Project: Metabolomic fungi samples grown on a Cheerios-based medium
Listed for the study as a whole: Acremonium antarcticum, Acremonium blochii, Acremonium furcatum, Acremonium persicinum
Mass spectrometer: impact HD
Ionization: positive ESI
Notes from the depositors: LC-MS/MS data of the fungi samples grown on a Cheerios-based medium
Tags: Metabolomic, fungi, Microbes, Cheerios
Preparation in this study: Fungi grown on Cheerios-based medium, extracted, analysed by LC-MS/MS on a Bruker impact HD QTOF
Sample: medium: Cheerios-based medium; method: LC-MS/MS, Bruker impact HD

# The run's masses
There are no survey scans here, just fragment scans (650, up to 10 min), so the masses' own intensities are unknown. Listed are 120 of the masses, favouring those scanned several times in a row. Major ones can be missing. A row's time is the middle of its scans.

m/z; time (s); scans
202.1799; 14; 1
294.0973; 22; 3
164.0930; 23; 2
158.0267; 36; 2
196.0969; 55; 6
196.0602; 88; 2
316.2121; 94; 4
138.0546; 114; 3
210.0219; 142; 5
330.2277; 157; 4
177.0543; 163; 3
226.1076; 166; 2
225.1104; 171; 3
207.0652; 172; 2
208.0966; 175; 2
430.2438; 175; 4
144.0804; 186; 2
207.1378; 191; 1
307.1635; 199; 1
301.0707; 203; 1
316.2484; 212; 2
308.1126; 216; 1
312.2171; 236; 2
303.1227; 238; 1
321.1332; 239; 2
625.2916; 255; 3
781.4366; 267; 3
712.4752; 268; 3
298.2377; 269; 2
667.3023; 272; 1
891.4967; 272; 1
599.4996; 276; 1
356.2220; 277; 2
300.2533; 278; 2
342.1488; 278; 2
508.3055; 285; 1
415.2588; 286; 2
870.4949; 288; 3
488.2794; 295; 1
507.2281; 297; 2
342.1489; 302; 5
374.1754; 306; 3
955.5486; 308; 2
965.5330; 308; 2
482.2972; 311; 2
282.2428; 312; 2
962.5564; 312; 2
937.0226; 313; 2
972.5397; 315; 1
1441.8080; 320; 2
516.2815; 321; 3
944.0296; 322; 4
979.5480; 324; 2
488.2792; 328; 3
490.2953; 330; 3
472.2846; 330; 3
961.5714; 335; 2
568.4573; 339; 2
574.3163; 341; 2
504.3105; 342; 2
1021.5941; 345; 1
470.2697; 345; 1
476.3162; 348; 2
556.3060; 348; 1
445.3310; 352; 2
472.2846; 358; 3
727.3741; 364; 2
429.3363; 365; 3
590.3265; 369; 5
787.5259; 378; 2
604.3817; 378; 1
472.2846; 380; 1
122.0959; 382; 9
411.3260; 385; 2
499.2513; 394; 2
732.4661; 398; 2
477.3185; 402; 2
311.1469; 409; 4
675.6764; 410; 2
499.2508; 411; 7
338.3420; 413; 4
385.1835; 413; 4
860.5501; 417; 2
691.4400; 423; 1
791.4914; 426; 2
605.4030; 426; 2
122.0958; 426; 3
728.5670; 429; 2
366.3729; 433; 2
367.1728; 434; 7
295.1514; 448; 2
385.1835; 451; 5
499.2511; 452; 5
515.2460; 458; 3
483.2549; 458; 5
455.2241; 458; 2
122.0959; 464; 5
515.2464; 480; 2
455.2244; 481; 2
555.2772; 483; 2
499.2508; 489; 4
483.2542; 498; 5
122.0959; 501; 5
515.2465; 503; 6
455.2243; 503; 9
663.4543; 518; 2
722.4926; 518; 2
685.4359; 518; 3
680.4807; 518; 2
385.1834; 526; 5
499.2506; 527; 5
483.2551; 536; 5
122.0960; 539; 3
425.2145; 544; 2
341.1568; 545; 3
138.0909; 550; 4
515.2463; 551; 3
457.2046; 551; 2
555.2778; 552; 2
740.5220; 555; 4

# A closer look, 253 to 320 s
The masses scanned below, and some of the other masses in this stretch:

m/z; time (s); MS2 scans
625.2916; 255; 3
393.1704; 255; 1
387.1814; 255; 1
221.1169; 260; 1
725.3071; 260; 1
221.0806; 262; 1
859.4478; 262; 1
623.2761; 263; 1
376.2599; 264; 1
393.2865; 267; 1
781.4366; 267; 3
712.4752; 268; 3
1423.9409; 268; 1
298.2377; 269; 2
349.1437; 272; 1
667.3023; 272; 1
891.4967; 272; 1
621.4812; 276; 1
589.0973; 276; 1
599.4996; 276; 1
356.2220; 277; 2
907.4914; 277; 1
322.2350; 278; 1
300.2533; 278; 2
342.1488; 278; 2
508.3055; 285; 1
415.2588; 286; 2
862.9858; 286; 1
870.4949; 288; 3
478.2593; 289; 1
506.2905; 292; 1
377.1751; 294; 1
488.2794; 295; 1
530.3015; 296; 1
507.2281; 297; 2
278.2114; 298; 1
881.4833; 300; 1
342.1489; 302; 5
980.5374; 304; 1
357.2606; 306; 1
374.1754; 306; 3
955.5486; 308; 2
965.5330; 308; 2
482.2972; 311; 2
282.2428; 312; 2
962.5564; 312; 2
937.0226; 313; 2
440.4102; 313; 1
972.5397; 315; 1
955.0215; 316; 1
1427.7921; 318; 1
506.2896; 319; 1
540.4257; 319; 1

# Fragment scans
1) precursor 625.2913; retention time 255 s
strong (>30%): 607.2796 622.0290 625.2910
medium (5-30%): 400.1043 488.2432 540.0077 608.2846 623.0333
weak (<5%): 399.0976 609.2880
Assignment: Best ion formula, uncertain: C29H42N6NaO8+. This spectrum alone may not be enough to confirm it.

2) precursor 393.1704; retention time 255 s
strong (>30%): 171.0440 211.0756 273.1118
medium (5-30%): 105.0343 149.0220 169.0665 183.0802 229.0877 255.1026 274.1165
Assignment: Unassigned.

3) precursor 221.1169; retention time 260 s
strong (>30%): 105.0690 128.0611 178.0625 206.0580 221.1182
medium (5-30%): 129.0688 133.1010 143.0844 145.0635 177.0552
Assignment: The ion is C13H17O3+.
Ranked candidates for C13H16O3 [M+H]+: 4-methoxy-3-methyl-6-(3-methylpenta-1,3-dienyl)pyran-2-one, CC=C(C)C=Cc1cc(OC)c(C)c(=O)o1, p=0.09; 4-methoxy-5-methyl-6-(3-methylpenta-1,3-dienyl)pyran-2-one, CC=C(C)C=Cc1oc(=O)cc(OC)c1C, p=0.07; none of these, p=0.84
Peak assignments: m/z 221.1182 precursor; m/z 177.0552 C10H9O3+ loss of C3H8; m/z 145.0635 C10H9O+ loss of C3H8O2; m/z 143.0844 C11H11+ loss of C2H6O3; m/z 133.1010 C10H13+ loss of C3H4O3; m/z 129.0688 C10H9+ loss of C3H8O3; m/z 105.0690 C8H9+

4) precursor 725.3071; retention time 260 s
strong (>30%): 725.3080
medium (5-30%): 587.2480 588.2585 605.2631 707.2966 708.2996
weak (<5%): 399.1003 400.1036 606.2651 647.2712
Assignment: Tentative formulas, best first: C41H45N2O10+, score 0.30. Losses from the precursor: H2O to 707.2966.

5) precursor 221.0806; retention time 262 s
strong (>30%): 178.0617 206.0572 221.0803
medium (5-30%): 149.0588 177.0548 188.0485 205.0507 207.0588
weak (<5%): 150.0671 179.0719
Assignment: Formula C12H12O4, ion [M+H]+. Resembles Eugenitin (COc1cc2oc(C)cc(=O)c2c(O)c1C) but not peak for peak; possibly an isomer.
Peak assignments: m/z 221.0803 precursor; m/z 205.0507 C11H9O4+ loss of CH4; m/z 177.0548 C10H9O3+ loss of C2H4O; m/z 149.0588 C9H9O2+ loss of C3H4O2

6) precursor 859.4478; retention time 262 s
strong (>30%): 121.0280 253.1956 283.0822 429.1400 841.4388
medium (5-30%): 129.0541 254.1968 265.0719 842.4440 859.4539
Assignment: C46H67O15+; most likely C46H66O15 as [M+H]+. No structure assigned. Likely class: Steroids and steroid derivatives.
Peak assignments: m/z 859.4539 precursor; m/z 841.4388 C46H65O14+ loss of H2O; m/z 429.1400 C19H25O11+; m/z 283.0822 C13H15O7+; m/z 265.0719 C13H13O6+; m/z 253.1956 C19H25+; m/z 129.0541 C6H9O3+; m/z 121.0280 C7H5O2+

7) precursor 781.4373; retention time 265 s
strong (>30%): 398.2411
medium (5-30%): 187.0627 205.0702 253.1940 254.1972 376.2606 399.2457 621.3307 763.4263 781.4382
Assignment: Best ion formula, uncertain: C41H65O14+. This scan alone may not settle the call.
Peak assignments: m/z 781.4382 precursor; m/z 763.4263 C41H63O13+ loss of H2O; m/z 253.1940 C19H25+; m/z 205.0702 C8H13O6+

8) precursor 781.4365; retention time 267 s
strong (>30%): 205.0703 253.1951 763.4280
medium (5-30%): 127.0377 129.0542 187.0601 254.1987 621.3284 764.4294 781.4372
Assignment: C41H65O14+; most likely C41H64O14 as [M+H]+. No structure assigned. Likely class: Steroids and steroid derivatives.
Peak assignments: m/z 781.4372 precursor; m/z 763.4280 C41H63O13+ loss of H2O; m/z 621.3284 C33H49O11+; m/z 253.1951 C19H25+; m/z 205.0703 C8H13O6+; m/z 187.0601 C8H11O5+; m/z 129.0542 C6H9O3+; m/z 127.0377 C6H7O3+

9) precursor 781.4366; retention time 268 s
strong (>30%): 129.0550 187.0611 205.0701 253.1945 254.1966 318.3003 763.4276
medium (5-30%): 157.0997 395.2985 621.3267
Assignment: C41H65O14+; most likely C41H64O14 as [M+H]+. No structure assigned. Likely class: Steroids and steroid derivatives.
Peak assignments: m/z 763.4276 C41H63O13+ loss of H2O; m/z 621.3267 C33H49O11+; m/z 395.2985 C20H43O7+; m/z 253.1945 C19H25+; m/z 205.0701 C8H13O6+; m/z 187.0611 C8H11O5+; m/z 157.0997 C12H13+; m/z 129.0550 C6H9O3+

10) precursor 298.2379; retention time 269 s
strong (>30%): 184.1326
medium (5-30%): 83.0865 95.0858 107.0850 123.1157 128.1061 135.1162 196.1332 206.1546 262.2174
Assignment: The ion is C17H32NO3+.
Peak assignments: m/z 262.2174 C17H28NO+ loss of 2 H2O; m/z 196.1332 C11H18NO2+; m/z 184.1326 C10H18NO2+; m/z 135.1162 C10H15+; m/z 128.1061 C7H14NO+; m/z 123.1157 C9H15+; m/z 107.0850 C8H11+; m/z 95.0858 C7H11+; m/z 83.0865 C6H11+

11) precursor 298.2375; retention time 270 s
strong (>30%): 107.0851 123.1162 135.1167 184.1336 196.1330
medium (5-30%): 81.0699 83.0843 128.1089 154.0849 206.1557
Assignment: The ion is C17H32NO3+.
Peak assignments: m/z 196.1330 C11H18NO2+; m/z 184.1336 C10H18NO2+; m/z 154.0849 C8H12NO2+; m/z 135.1167 C10H15+; m/z 123.1162 C9H15+; m/z 107.0851 C8H11+; m/z 83.0843 C6H11+; m/z 81.0699 C6H9+

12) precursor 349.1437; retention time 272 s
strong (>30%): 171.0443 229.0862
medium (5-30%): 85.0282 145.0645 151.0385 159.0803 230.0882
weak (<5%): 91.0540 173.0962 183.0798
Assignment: C22H21O4+; most likely C22H20O4 as [M+H]+. No structure assigned.
Peak assignments: m/z 229.0862 C14H13O3+; m/z 183.0798 C13H11O+; m/z 173.0962 C12H13O+; m/z 171.0443 C11H7O2+; m/z 159.0803 C11H11O+; m/z 151.0385 C8H7O3+; m/z 145.0645 C10H9O+; m/z 85.0282 C4H5O2+

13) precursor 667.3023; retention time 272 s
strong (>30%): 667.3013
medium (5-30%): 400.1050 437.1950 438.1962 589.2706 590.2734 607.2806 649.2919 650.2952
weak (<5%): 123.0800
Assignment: Tentative formulas, best first: C39H43N2O8+, score 0.26; C27H47N4O15+, score 0.09. Losses from the precursor: H2O to 649.2919, C2H4O2 to 607.2806.

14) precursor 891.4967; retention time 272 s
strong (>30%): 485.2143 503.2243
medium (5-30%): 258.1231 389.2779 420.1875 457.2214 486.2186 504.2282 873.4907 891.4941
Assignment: C46H67N8O10+; most likely C46H66N8O10 as [M+H]+. No structure assigned. Likely class: Peptidomimetics.
Ranked candidates: CCCCCC=CC=CC(O)CCCCCCCC(=O)NC(CCC(N)=O)C(=O)NC1C(=O)NCCC(=O)NC(Cc2c[nH]c3ccccc23)C(=O)NC(CO)C(=O)NCC(=O)OC1C as [M+H-H2O]+, p=0.19; CCC=CCC=CCC=CCCCCCCCC(=O)NC(CCC(N)=O)C(=O)NC1C(=O)NCCC(=O)NC(Cc2c[nH]c3ccccc23)C(=O)NC(CO)C(=O)NCC(=O)OC1C as [M+H]+ (in silico), p=0.06; none of these, p=0.75
Peak assignments: m/z 891.4941 precursor; m/z 873.4907 C46H65N8O9+ loss of H2O; m/z 258.1231 C14H16N3O2+

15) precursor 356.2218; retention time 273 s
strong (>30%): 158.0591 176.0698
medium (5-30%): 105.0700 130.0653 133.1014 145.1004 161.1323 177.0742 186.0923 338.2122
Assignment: Best ion formula, uncertain: C22H30NO3+.
Peak assignments: m/z 338.2122 C22H28NO2+ loss of H2O; m/z 186.0923 C12H12NO+; m/z 176.0698 C10H10NO2+; m/z 161.1323 C12H17+; m/z 158.0591 C10H8NO+; m/z 145.1004 C11H13+; m/z 133.1014 C10H13+; m/z 130.0653 C9H8N+; m/z 105.0700 C8H9+

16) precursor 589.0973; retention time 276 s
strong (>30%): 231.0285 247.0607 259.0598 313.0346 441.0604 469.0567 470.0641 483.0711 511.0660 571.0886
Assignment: The ion is C30H21O13+. Likely class: Naphthopyrans.
Peak assignments: m/z 571.0886 C30H19O12+ loss of H2O; m/z 511.0660 C28H15O10+ loss of C2H6O3; m/z 483.0711 C27H15O9+; m/z 441.0604 C25H13O8+; m/z 313.0346 C16H9O7+; m/z 259.0598 C14H11O5+; m/z 247.0607 C13H11O5+; m/z 231.0285 C12H7O5+

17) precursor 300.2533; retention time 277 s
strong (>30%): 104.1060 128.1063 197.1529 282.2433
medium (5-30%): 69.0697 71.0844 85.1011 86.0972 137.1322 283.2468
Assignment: The ion is C17H34NO3+.
Peak assignments: m/z 282.2433 C17H32NO2+ loss of H2O; m/z 197.1529 C12H21O2+; m/z 137.1322 C10H17+; m/z 128.1063 C7H14NO+; m/z 104.1060 C5H14NO+; m/z 86.0972 C5H12N+; m/z 85.1011 C6H13+; m/z 71.0844 C5H11+; m/z 69.0697 C5H9+

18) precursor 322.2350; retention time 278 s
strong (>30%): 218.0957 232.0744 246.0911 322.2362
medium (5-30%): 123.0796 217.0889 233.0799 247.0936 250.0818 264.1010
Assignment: The ion is C17H33NNaO3+. Another ion of the same compound would help confirm this. Much of the strong signal is not assigned to this ion.

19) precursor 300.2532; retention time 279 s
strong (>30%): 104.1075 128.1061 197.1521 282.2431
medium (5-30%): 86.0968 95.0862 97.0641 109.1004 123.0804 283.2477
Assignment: The ion is C17H34NO3+.
Peak assignments: m/z 282.2431 C17H32NO2+ loss of H2O; m/z 197.1521 C12H21O2+; m/z 128.1061 C7H14NO+; m/z 109.1004 C8H13+; m/z 104.1075 C5H14NO+; m/z 97.0641 C6H9O+; m/z 95.0862 C7H11+; m/z 86.0968 C5H12N+

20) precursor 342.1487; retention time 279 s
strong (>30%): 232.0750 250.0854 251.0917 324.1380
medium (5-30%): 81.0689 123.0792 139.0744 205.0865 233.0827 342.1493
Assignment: C23H20NO2+; most likely C23H19NO2 as [M+H]+. No structure assigned.
Peak assignments: m/z 342.1493 precursor; m/z 324.1380 C23H18NO+ loss of H2O; m/z 250.0854 C16H12NO2+ loss of C7H8; m/z 232.0750 C16H10NO+; m/z 139.0744 C8H11O2+; m/z 81.0689 C6H9+

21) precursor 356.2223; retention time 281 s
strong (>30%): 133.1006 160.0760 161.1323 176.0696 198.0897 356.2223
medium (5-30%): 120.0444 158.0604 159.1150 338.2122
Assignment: Best ion formula, uncertain: C22H30NO3+.
Peak assignments: m/z 356.2223 precursor; m/z 338.2122 C22H28NO2+ loss of H2O; m/z 198.0897 C13H12NO+; m/z 176.0696 C10H10NO2+; m/z 161.1323 C12H17+; m/z 160.0760 C10H10NO+; m/z 158.0604 C10H8NO+; m/z 133.1006 C10H13+; m/z 120.0444 C7H6NO+

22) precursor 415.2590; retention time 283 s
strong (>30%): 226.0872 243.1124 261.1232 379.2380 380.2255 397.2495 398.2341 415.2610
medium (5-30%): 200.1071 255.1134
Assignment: The ion is C24H35N2O4+.
Peak assignments: m/z 415.2610 precursor; m/z 398.2341 C24H32NO4+ loss of NH3; m/z 397.2495 C24H33N2O3+ loss of H2O; m/z 379.2380 C24H31N2O2+ loss of 2 H2O; m/z 261.1232 C14H17N2O3+; m/z 255.1134 C15H15N2O2+; m/z 243.1124 C14H15N2O2+; m/z 226.0872 C14H12NO2+; m/z 200.1071 C13H14NO+

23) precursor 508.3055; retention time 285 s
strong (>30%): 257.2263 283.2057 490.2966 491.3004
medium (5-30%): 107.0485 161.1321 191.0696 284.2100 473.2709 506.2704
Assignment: Best ion formula, uncertain: C31H42NO5+.
Peak assignments: m/z 490.2966 C31H40NO4+ loss of H2O; m/z 473.2709 C31H37O4+ loss of H2O + NH3; m/z 283.2057 C20H27O+; m/z 257.2263 C19H29+; m/z 191.0696 C11H11O3+; m/z 161.1321 C12H17+; m/z 107.0485 C7H7O+

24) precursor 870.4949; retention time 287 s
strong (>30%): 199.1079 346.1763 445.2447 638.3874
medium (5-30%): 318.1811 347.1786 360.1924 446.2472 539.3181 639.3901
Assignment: No confident match or formula.

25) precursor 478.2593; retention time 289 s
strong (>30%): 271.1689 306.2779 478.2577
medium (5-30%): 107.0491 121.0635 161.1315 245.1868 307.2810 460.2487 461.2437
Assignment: Losses from the precursor: H2O to 460.2487.

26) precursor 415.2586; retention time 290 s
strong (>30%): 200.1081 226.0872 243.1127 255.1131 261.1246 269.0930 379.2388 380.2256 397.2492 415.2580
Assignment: The ion is C24H35N2O4+.
Peak assignments: m/z 415.2580 precursor; m/z 397.2492 C24H33N2O3+ loss of H2O; m/z 379.2388 C24H31N2O2+ loss of 2 H2O; m/z 261.1246 C14H17N2O3+; m/z 255.1131 C15H15N2O2+; m/z 243.1127 C14H15N2O2+; m/z 226.0872 C14H12NO2+; m/z 200.1081 C13H14NO+

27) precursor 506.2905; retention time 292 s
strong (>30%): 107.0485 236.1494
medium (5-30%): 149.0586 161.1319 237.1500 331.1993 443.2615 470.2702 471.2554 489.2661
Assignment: Losses from the precursor: 2 H2O to 470.2702. By mass alone: 161.1319 C12H17+.

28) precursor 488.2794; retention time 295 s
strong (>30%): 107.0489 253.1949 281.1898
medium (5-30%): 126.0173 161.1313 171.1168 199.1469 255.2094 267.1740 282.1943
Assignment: By mass alone: 171.1168 C13H15+.

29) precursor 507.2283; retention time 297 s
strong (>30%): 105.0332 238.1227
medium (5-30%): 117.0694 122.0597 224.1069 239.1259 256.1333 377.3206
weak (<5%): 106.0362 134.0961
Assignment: Putatively Asperphenamate (C32H30N2O4, [M+H]+): O=C(NC(COC(=O)C(Cc1ccccc1)NC(=O)c1ccccc1)Cc1ccccc1)c1ccccc1.
Peak assignments: m/z 256.1333 C16H18NO2+; m/z 238.1227 C16H16NO+ (*CC(Cc1ccccc1)NC(=O)c1ccccc1); m/z 224.1069 C15H14NO+ (*C(Cc1ccccc1)NC(=O)c1ccccc1); m/z 134.0961 C9H12N+; m/z 122.0597 C7H8NO+ (*NC(=O)c1ccccc1); m/z 117.0694 C9H9+; m/z 105.0332 C7H5O+ benzoyl

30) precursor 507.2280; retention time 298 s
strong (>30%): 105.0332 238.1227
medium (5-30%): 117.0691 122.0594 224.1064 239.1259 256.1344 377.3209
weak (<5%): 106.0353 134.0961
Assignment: Putatively Asperphenamate (C32H30N2O4, [M+H]+): O=C(NC(COC(=O)C(Cc1ccccc1)NC(=O)c1ccccc1)Cc1ccccc1)c1ccccc1.
Peak assignments: m/z 256.1344 C16H18NO2+; m/z 238.1227 C16H16NO+ (*CC(Cc1ccccc1)NC(=O)c1ccccc1); m/z 224.1064 C15H14NO+ (*C(Cc1ccccc1)NC(=O)c1ccccc1); m/z 134.0961 C9H12N+; m/z 122.0594 C7H8NO+ (*NC(=O)c1ccccc1); m/z 117.0691 C9H9+; m/z 105.0332 C7H5O+ benzoyl

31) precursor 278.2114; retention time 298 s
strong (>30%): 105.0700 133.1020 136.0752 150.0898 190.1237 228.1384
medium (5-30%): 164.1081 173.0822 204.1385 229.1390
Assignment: C17H28NO2+; most likely C17H27NO2 as [M+H]+. No structure assigned.
Peak assignments: m/z 204.1385 C13H18NO+ loss of C4H10O; m/z 190.1237 C12H16NO+ loss of C5H12O; m/z 150.0898 C9H12NO+; m/z 136.0752 C8H10NO+; m/z 133.1020 C10H13+; m/z 105.0700 C8H9+

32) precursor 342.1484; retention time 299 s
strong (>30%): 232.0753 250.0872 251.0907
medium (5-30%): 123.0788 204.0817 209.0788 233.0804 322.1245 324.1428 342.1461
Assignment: C23H20NO2+; most likely C23H19NO2 as [M+H]+. No structure assigned.
Peak assignments: m/z 342.1461 precursor; m/z 250.0872 C16H12NO2+ loss of C7H8; m/z 232.0753 C16H10NO+; m/z 204.0817 C15H10N+

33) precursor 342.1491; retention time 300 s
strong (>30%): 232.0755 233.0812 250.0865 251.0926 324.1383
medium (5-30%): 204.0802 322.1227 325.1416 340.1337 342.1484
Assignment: C23H20NO2+; most likely C23H19NO2 as [M+H]+. No structure assigned.
Peak assignments: m/z 342.1484 precursor; m/z 324.1383 C23H18NO+ loss of H2O; m/z 250.0865 C16H12NO2+ loss of C7H8; m/z 232.0755 C16H10NO+; m/z 204.0802 C15H10N+

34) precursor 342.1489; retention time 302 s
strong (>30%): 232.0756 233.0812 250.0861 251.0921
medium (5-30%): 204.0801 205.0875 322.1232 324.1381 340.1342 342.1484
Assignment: C23H20NO2+; most likely C23H19NO2 as [M+H]+. No structure assigned.
Peak assignments: m/z 342.1484 precursor; m/z 324.1381 C23H18NO+ loss of H2O; m/z 250.0861 C16H12NO2+ loss of C7H8; m/z 232.0756 C16H10NO+; m/z 204.0801 C15H10N+

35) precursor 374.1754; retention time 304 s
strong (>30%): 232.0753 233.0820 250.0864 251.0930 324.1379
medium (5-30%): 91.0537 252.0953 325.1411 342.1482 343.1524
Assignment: C24H24NO3+; most likely C24H23NO3 as [M+H]+. No structure assigned.
Peak assignments: m/z 342.1482 C23H20NO2+ loss of CH4O; m/z 324.1379 C23H18NO+; m/z 250.0864 C16H12NO2+; m/z 232.0753 C16H10NO+; m/z 91.0537 C7H7+

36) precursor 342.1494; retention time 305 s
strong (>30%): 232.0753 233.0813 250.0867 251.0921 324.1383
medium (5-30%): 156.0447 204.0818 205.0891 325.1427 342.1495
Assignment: C23H20NO2+; most likely C23H19NO2 as [M+H]+. No structure assigned.
Peak assignments: m/z 342.1495 precursor; m/z 324.1383 C23H18NO+ loss of H2O; m/z 250.0867 C16H12NO2+ loss of C7H8; m/z 232.0753 C16H10NO+; m/z 204.0818 C15H10N+; m/z 156.0447 C10H6NO+

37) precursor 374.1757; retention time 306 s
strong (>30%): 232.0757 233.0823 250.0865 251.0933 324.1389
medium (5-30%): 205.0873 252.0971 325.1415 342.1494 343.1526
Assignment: C24H24NO3+; most likely C24H23NO3 as [M+H]+. No structure assigned.
Peak assignments: m/z 342.1494 C23H20NO2+ loss of CH4O; m/z 324.1389 C23H18NO+; m/z 250.0865 C16H12NO2+; m/z 232.0757 C16H10NO+

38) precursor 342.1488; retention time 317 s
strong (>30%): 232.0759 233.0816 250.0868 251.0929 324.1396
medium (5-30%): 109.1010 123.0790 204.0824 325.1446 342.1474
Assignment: C23H20NO2+; most likely C23H19NO2 as [M+H]+. No structure assigned.
Peak assignments: m/z 342.1474 precursor; m/z 324.1396 C23H18NO+ loss of H2O; m/z 250.0868 C16H12NO2+ loss of C7H8; m/z 232.0759 C16H10NO+

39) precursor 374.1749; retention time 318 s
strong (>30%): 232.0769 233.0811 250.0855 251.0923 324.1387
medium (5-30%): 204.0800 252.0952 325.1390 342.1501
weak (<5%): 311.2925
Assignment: C24H24NO3+; most likely C24H23NO3 as [M+H]+. No structure assigned.
Peak assignments: m/z 342.1501 C23H20NO2+ loss of CH4O; m/z 324.1387 C23H18NO+; m/z 250.0855 C16H12NO2+; m/z 232.0769 C16H10NO+; m/z 204.0800 C15H10N+

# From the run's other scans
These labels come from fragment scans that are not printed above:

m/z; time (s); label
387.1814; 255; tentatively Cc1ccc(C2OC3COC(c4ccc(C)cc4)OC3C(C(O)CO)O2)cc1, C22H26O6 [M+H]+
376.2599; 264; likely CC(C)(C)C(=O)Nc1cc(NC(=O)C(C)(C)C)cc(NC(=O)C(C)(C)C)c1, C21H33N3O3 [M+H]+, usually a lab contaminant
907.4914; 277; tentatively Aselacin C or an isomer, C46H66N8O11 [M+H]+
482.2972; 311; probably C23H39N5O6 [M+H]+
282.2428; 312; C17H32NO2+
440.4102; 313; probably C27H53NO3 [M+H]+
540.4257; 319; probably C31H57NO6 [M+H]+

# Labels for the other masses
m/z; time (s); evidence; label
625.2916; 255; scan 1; tentatively C29H42N6NaO8+
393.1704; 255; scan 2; unknown
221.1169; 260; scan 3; C13H17O3+
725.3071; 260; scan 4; unknown
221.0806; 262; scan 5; tentatively Eugenitin or an isomer, C12H12O4 [M+H]+
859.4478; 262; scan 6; probably C46H66O15 [M+H]+
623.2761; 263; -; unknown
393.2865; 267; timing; probably [M+NH4]+ of the molecule that gives 376.2599 (C21H33N3O3), usually a lab contaminant
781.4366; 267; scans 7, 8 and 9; probably C41H64O14 [M+H]+
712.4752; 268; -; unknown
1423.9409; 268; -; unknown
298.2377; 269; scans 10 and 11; C17H32NO3+
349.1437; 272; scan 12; probably C22H20O4 [M+H]+
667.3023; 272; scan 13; unknown
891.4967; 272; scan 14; probably C46H66N8O10 [M+H]+
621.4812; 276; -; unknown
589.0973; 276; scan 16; C30H21O13+
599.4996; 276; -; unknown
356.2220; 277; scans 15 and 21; tentatively C22H30NO3+
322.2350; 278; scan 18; probably C17H33NNaO3+ (the spectrum may be mixed)
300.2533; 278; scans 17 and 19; C17H34NO3+
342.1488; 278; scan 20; probably C23H19NO2 [M+H]+
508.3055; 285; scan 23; tentatively C31H42NO5+
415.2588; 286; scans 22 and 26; C24H35N2O4+
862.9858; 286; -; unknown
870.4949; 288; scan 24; unknown
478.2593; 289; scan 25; unknown
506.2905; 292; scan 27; unknown
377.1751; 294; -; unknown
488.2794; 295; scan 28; unknown
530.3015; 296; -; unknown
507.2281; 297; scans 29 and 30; putatively Asperphenamate, C32H30N2O4 [M+H]+
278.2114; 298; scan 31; probably C17H27NO2 [M+H]+
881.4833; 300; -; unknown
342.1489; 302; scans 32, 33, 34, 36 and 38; probably C23H19NO2 [M+H]+
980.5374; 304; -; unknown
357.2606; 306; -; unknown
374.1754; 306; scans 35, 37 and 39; probably C24H23NO3 [M+H]+
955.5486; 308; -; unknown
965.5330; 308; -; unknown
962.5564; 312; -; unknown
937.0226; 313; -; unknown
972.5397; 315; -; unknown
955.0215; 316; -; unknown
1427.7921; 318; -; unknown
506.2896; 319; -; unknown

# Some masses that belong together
- At 264 s, 2 masses probably come from one molecule, likely CC(C)(C)C(=O)Nc1cc(NC(=O)C(C)(C)C)cc(NC(=O)C(C)(C)C)c1 (C21H33N3O3), usually a lab contaminant: 376.2599 [M+H]+ and 393.2865 [M+NH4]+.